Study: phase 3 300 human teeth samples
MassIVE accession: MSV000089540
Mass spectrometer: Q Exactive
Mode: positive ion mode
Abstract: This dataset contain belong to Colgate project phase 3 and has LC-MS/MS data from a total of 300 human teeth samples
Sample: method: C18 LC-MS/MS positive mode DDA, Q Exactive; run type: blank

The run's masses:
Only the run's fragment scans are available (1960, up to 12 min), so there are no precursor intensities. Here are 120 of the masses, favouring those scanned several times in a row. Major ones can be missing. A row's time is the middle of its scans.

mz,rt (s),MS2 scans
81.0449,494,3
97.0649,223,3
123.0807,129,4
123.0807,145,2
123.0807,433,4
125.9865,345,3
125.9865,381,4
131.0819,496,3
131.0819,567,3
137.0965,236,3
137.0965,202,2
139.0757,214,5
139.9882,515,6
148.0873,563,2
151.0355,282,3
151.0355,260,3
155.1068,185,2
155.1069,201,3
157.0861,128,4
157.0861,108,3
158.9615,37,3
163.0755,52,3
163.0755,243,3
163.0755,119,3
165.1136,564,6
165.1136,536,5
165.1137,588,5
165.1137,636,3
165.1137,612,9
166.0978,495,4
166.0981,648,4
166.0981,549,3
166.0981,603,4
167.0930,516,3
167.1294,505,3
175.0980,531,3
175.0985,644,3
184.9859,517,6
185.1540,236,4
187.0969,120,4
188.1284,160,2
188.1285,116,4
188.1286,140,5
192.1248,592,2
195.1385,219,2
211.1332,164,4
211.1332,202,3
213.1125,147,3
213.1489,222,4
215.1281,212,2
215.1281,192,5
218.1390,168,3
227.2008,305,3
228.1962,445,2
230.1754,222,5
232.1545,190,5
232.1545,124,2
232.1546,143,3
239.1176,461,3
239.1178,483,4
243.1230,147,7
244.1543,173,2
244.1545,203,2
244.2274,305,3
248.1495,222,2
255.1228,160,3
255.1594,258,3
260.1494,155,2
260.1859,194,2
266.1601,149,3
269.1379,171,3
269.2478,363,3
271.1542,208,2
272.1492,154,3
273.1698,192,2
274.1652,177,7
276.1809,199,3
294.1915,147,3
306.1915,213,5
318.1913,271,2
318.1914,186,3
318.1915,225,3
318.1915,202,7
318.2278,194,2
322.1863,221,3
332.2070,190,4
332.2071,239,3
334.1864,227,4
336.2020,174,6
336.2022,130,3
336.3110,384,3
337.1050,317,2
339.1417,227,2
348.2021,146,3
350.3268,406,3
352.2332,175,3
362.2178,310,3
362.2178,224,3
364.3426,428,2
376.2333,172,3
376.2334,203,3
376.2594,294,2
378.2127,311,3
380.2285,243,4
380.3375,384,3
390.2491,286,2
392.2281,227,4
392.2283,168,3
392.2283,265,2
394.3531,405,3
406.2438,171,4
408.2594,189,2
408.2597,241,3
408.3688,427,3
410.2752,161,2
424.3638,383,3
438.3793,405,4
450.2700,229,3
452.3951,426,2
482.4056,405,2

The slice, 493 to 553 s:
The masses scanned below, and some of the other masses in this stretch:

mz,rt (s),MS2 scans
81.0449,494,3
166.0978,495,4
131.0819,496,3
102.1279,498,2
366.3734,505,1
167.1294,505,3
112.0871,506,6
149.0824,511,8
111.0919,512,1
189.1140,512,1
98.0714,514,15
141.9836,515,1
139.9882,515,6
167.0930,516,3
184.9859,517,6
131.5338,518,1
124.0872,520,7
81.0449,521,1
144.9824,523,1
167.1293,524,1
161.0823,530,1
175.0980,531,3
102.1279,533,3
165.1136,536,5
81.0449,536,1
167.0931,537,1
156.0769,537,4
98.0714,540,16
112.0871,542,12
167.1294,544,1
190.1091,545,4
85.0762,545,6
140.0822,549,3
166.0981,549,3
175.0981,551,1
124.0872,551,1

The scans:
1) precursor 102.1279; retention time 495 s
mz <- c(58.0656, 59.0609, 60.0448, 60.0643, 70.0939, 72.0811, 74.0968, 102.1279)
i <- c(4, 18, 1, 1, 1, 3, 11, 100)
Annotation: Composition C6H16N+; not identified further. Class: Organonitrogen compounds.
Peak assignments: m/z 58.0656 C3H8N+ (loss of C3H8) | m/z 72.0811 C4H10N+ (loss of C2H6) | m/z 74.0968 C4H12N+ (loss of C2H4) | m/z 102.1279 precursor

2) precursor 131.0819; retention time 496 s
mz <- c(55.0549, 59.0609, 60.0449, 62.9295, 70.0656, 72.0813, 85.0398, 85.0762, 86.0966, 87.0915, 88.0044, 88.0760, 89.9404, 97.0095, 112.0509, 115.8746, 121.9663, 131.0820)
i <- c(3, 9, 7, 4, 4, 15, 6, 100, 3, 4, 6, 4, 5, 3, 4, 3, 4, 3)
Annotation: Ion C5H11N2O2+, likely [M+H]+ of C5H10N2O2; structure open. Class: Carboxylic acids and derivatives.
Peak assignments: m/z 59.0609 C2H7N2+ (loss of C3H4O2) | m/z 60.0449 C2H6NO+ (loss of C3H5NO) | m/z 72.0813 C4H10N+ (loss of CHNO2) | m/z 85.0398 C3H5N2O+ (loss of C2H6O) | m/z 85.0762 C4H9N2+ (loss of CH2O2) | m/z 88.0760 C4H10NO+ (loss of HNCO) | m/z 131.0820 precursor
Structure candidates for C5H10N2O2 [M+H]+, most likely first: O=C(O)C1CCCNN1: 20% | 1-amino-l-proline, NN1CCCC1C(=O)O: 6% | piperazine-2-carboxylic acid, O=C(O)C1CNCCN1: 5% | none of these: 69%

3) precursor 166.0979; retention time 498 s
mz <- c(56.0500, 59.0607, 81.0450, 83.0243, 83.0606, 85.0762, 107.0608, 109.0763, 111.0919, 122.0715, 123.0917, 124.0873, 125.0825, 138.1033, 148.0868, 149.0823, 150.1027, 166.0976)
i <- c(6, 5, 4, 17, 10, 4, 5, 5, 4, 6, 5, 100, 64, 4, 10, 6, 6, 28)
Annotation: Ion C8H12N3O+, likely [M+H]+ of C8H11N3O; structure open.
Peak assignments: m/z 56.0500 C3H6N+ | m/z 59.0607 C2H7N2+ | m/z 81.0450 C4H5N2+ (loss of C4H7NO) | m/z 83.0243 C3H3N2O+ (loss of C5H9N) | m/z 83.0606 C4H7N2+ (loss of C4H5NO) | m/z 107.0608 C6H7N2+ (loss of C2H5NO) | m/z 109.0763 C6H9N2+ (loss of C2H3NO) | m/z 111.0919 C6H11N2+ (loss of C2HNO) | m/z 122.0715 C6H8N3+ (loss of C2H4O) | m/z 124.0873 C6H10N3+ (loss of C2H2O) | m/z 148.0868 C8H10N3+ (loss of H2O) | m/z 166.0976 precursor
Structure candidates for C8H11N3O [M+H]+, most likely first: N-(2,5-dimethylpyrimidin-4-yl)acetamide, CC(=O)Nc1nc(C)ncc1C (in silico): 9% | CC(=O)Nc1cnc(C)nc1C (in silico): 4% | CC(=O)Nc1nc(C)cnc1C (in silico): 4% | none of these: 83%

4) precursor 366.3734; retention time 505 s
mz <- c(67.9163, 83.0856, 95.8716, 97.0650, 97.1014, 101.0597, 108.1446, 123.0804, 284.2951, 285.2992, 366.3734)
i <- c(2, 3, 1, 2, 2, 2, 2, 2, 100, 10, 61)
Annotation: [M+H]+ of C24H47NO; probably N-cyclohexyloctadecanamide, CCCCCCCCCCCCCCCCCC(=O)NC1CCCCC1 or a near isomer. Class: Fatty Acyls.
Peak assignments: m/z 284.2951 C18H38NO+ (loss of C6H10) | m/z 366.3734 precursor

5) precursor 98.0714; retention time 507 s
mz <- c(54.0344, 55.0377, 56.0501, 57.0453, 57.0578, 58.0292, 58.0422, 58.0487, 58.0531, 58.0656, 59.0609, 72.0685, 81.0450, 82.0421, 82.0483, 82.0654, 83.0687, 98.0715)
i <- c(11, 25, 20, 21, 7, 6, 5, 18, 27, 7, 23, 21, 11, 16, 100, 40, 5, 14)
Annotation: Composition C4H8N3+; not identified further. Some main peaks are unassigned, so the spectrum may be mixed.

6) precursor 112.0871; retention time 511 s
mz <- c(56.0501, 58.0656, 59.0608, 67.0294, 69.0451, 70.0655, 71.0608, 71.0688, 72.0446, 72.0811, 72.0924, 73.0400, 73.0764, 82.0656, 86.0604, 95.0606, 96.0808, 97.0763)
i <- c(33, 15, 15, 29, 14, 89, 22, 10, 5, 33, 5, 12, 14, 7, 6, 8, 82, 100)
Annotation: Ion C5H10N3+, likely [M+H]+ of C5H9N3; structure open.
Peak assignments: m/z 56.0501 C3H6N+ (loss of C2H4N2) | m/z 58.0656 C3H8N+ (loss of C2H2N2) | m/z 59.0608 C2H7N2+ (loss of C3H3N) | m/z 67.0294 C3H3N2+ (loss of C2H7N) | m/z 69.0451 C3H5N2+ (loss of C2H5N) | m/z 70.0655 C4H8N+ (loss of CH2N2) | m/z 71.0608 C3H7N2+ (loss of C2H3N) | m/z 72.0811 C4H10N+ (loss of CN2) | m/z 73.0764 C3H9N2+ (loss of C2HN) | m/z 95.0606 C5H7N2+ (loss of NH3)

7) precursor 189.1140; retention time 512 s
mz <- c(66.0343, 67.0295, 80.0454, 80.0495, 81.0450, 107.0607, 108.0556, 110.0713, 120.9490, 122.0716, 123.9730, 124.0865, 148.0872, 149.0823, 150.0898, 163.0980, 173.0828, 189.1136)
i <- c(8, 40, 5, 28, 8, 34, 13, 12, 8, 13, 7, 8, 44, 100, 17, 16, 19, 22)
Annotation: Composition C10H13N4+; not identified further. A better scan would help confirm this.
Peak assignments: m/z 66.0343 C4H4N+ | m/z 67.0295 C3H3N2+ | m/z 80.0495 C5H6N+ | m/z 81.0450 C4H5N2+ | m/z 107.0607 C6H7N2+ (loss of C4H6N2) | m/z 108.0556 C5H6N3+ (loss of C5H7N) | m/z 110.0713 C5H8N3+ (loss of C5H5N) | m/z 122.0716 C6H8N3+ (loss of C4H5N) | m/z 124.0865 C6H10N3+ (loss of C4H3N) | m/z 148.0872 C8H10N3+ (loss of C2H3N) | m/z 149.0823 C7H9N4+ (loss of C3H4) | m/z 150.0898 C7H10N4+• | m/z 163.0980 C8H11N4+ (loss of C2H2) | m/z 173.0828 C9H9N4+ (loss of CH4) | m/z 189.1136 precursor

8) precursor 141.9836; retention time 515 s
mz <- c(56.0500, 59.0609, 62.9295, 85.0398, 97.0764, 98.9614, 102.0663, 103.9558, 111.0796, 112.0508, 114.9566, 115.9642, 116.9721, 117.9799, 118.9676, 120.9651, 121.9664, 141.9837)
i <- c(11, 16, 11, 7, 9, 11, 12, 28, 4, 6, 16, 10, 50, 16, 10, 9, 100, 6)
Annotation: No annotation.

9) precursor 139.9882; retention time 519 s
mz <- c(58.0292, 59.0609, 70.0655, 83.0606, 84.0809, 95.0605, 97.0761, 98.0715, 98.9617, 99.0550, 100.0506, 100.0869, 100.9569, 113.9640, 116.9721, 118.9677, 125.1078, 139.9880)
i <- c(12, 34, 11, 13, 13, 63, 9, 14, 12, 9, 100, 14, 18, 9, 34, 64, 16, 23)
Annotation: No confident match or formula.

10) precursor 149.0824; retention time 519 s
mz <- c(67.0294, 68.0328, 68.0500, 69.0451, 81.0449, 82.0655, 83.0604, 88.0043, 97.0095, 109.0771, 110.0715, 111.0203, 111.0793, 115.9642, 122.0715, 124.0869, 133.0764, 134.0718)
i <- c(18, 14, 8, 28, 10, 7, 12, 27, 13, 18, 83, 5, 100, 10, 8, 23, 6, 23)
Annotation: Ion formula probably C7H9N4+.

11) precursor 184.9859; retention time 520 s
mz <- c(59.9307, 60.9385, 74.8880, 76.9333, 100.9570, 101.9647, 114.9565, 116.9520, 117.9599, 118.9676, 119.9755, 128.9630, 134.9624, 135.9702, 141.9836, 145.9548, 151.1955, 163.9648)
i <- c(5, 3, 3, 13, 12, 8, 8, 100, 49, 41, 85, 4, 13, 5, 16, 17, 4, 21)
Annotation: Reads as inorganic or metal-containing ion.

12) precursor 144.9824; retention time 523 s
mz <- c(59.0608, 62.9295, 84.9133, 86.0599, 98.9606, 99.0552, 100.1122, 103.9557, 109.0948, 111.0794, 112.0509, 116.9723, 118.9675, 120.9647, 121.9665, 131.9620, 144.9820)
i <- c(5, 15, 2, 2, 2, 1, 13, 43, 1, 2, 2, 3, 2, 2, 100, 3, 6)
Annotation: Reads as inorganic or metal-containing ion.

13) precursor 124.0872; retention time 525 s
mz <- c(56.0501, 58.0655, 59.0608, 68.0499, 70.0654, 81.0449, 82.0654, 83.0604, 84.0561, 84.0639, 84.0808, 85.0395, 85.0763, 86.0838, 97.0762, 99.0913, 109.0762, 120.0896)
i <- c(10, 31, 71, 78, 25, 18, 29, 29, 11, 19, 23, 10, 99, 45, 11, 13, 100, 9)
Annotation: Composition C6H10N3+; not identified further.
Peak assignments: m/z 56.0501 C3H6N+ (loss of C3H4N2) | m/z 58.0655 C3H8N+ (loss of C3H2N2) | m/z 59.0608 C2H7N2+ (loss of C4H3N) | m/z 68.0499 C4H6N+ (loss of C2H4N2) | m/z 70.0654 C4H8N+ (loss of C2H2N2) | m/z 81.0449 C4H5N2+ (loss of C2H5N) | m/z 82.0654 C5H8N+ (loss of CH2N2) | m/z 83.0604 C4H7N2+ (loss of C2H3N) | m/z 84.0561 C3H6N3+ (loss of C3H4) | m/z 84.0808 C5H10N+ (loss of CN2) | m/z 85.0763 C4H9N2+ (loss of C2HN) | m/z 97.0762 C5H9N2+ (loss of HCN)

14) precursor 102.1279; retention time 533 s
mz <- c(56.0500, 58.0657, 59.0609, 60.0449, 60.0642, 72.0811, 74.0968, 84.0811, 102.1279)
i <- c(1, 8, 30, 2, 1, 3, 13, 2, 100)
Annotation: Composition C6H16N+; not identified further.

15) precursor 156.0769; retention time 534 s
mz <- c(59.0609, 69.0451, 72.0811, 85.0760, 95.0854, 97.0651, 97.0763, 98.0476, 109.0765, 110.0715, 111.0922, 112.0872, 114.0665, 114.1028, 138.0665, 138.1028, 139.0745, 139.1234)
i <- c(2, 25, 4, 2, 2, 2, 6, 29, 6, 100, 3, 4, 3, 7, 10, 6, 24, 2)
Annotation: [M+H]+ of C6H9N3O2, probably histidine, NC(Cc1c[nH]cn1)C(=O)O.
Peak assignments: m/z 69.0451 C3H5N2+ (loss of C3H5NO2) | m/z 97.0763 C5H9N2+ (loss of CHNO2) | m/z 110.0715 C5H8N3+ histidine immonium | m/z 112.0872 C5H10N3+ (loss of CO2) | m/z 138.0665 C6H8N3O+ (loss of H2O) | m/z 139.0745 C6H9N3O+•
Structure candidates for C6H9N3O2 [M+H]+, most likely first: histidine, NC(Cc1c[nH]cn1)C(=O)O: 78% | none of these: 22%

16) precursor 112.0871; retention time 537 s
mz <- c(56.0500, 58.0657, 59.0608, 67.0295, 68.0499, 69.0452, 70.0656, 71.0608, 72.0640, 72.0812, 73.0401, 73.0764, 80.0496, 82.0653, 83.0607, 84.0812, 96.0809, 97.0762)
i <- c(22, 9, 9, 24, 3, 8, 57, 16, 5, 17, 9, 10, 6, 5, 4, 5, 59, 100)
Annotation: Ion C5H10N3+, likely [M+H]+ of C5H9N3; structure open.

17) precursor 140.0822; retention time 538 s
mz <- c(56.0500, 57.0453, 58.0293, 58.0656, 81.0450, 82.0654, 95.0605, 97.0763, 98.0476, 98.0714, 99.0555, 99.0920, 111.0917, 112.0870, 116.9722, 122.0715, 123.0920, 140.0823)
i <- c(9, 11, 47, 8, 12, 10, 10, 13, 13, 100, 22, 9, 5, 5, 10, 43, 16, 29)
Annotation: Ion C6H10N3O+, likely [M+H]+ of C6H9N3O; structure open.
Peak assignments: m/z 56.0500 C3H6N+ (loss of C3H4N2O) | m/z 57.0453 C2H5N2+ (loss of C4H5NO) | m/z 58.0293 C2H4NO+ (loss of C4H6N2) | m/z 58.0656 C3H8N+ (loss of C3H2N2O) | m/z 81.0450 C4H5N2+ (loss of C2H5NO) | m/z 82.0654 C5H8N+ (loss of CH2N2O) | m/z 95.0605 C5H7N2+ (loss of CH3NO) | m/z 97.0763 C5H9N2+ (loss of HNCO) | m/z 98.0714 C4H8N3+ (loss of C2H2O) | m/z 99.0555 C4H7N2O+ (loss of C2H3N) | m/z 112.0870 C5H10N3+ (loss of CO) | m/z 122.0715 C6H8N3+ (loss of H2O) | m/z 140.0823 precursor

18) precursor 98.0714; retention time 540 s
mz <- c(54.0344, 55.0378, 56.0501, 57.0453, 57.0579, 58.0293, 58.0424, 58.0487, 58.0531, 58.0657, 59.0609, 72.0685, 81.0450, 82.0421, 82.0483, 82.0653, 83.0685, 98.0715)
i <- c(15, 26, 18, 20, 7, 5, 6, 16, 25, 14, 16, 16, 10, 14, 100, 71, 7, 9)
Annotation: Composition C4H8N3+; not identified further. Some main peaks are unassigned, so the spectrum may be mixed.

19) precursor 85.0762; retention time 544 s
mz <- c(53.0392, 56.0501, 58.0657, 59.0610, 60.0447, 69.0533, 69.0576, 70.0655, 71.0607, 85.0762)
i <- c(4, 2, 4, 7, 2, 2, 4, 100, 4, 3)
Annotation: Composition C4H9N2+; not identified further.

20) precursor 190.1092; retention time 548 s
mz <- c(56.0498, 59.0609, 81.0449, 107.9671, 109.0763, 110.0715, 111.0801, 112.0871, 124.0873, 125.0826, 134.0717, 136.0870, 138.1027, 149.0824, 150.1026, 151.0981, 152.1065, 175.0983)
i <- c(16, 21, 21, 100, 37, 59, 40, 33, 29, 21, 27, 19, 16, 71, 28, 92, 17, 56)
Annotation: Ion formula probably C9H12N5+.
Peak assignments: m/z 56.0498 C3H6N+ | m/z 59.0609 C2H7N2+ | m/z 81.0449 C4H5N2+ | m/z 109.0763 C6H9N2+ (loss of C3H3N3) | m/z 110.0715 C5H8N3+ (loss of C4H4N2) | m/z 112.0871 C5H10N3+ (loss of C4H2N2) | m/z 124.0873 C6H10N3+ (loss of C3H2N2) | m/z 125.0826 C5H9N4+ (loss of C4H3N) | m/z 134.0717 C7H8N3+ (loss of C2H4N2) | m/z 136.0870 C7H10N3+ (loss of C2H2N2) | m/z 149.0824 C7H9N4+ (loss of C2H3N) | m/z 150.1026 C8H12N3+ (loss of CN2) | m/z 151.0981 C7H11N4+ (loss of C2HN)

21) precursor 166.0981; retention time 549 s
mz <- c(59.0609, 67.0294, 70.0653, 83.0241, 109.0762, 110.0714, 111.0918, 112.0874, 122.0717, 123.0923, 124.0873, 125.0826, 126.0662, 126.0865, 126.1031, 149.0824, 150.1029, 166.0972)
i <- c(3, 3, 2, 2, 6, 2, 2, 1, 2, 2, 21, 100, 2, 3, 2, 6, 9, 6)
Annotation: Composition C8H12N3O+; not identified further. A better scan would help confirm this.

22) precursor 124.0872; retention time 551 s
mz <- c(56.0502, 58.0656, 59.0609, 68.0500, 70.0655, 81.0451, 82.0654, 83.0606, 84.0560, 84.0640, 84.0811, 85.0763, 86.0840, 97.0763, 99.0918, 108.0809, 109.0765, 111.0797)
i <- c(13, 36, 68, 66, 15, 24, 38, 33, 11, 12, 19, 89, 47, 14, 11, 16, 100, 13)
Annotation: Composition C6H10N3+; not identified further.
Peak assignments: m/z 56.0502 C3H6N+ (loss of C3H4N2) | m/z 58.0656 C3H8N+ (loss of C3H2N2) | m/z 59.0609 C2H7N2+ (loss of C4H3N) | m/z 68.0500 C4H6N+ (loss of C2H4N2) | m/z 70.0655 C4H8N+ (loss of C2H2N2) | m/z 81.0451 C4H5N2+ (loss of C2H5N) | m/z 82.0654 C5H8N+ (loss of CH2N2) | m/z 83.0606 C4H7N2+ (loss of C2H3N) | m/z 84.0560 C3H6N3+ (loss of C3H4) | m/z 84.0811 C5H10N+ (loss of CN2) | m/z 85.0763 C4H9N2+ (loss of C2HN) | m/z 97.0763 C5H9N2+ (loss of HCN)

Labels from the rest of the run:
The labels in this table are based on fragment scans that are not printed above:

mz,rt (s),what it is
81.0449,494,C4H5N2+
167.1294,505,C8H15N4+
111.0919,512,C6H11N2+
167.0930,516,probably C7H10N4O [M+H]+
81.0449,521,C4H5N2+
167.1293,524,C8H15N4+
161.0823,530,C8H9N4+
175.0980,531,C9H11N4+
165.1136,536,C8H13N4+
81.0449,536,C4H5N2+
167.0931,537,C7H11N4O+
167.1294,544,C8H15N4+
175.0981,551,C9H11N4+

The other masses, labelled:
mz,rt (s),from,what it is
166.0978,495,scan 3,probably C8H11N3O [M+H]+
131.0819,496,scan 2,probably C5H10N2O2 [M+H]+
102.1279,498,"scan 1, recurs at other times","C6H16N+ (perhaps background, or a peak's tail)"
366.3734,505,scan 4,"likely N-cyclohexyloctadecanamide or an isomer, C24H47NO [M+H]+, usually a lab contaminant"
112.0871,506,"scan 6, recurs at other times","probably C5H9N3 [M+H]+ (perhaps background, or a peak's tail)"
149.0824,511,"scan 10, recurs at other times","tentatively C7H9N4+ (perhaps background, or a peak's tail)"
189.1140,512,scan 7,probably C10H13N4+
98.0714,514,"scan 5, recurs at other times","probably C4H8N3+ (the spectrum may be mixed) (perhaps background, or a peak's tail)"
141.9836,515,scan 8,not assigned
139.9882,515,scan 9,not assigned
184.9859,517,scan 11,probably an inorganic or metal-containing ion
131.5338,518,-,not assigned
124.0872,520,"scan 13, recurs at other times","C6H10N3+ (perhaps background, or a peak's tail)"
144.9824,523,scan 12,probably an inorganic or metal-containing ion
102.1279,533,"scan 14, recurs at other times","probably C6H16N+ (perhaps background, or a peak's tail)"
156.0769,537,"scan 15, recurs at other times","likely histidine, C6H9N3O2 [M+H]+ (perhaps background, or a peak's tail)"
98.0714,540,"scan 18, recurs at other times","probably C4H8N3+ (the spectrum may be mixed) (perhaps background, or a peak's tail)"
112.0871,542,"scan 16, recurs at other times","probably C5H9N3 [M+H]+ (perhaps background, or a peak's tail)"
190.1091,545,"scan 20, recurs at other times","tentatively C9H12N5+ (perhaps background, or a peak's tail)"
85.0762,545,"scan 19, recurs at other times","probably C4H9N2+ (perhaps background, or a peak's tail)"
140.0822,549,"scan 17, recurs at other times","probably C6H9N3O [M+H]+ (perhaps background, or a peak's tail)"
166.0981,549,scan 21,probably C8H12N3O+
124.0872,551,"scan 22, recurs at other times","C6H10N3+ (perhaps background, or a peak's tail)"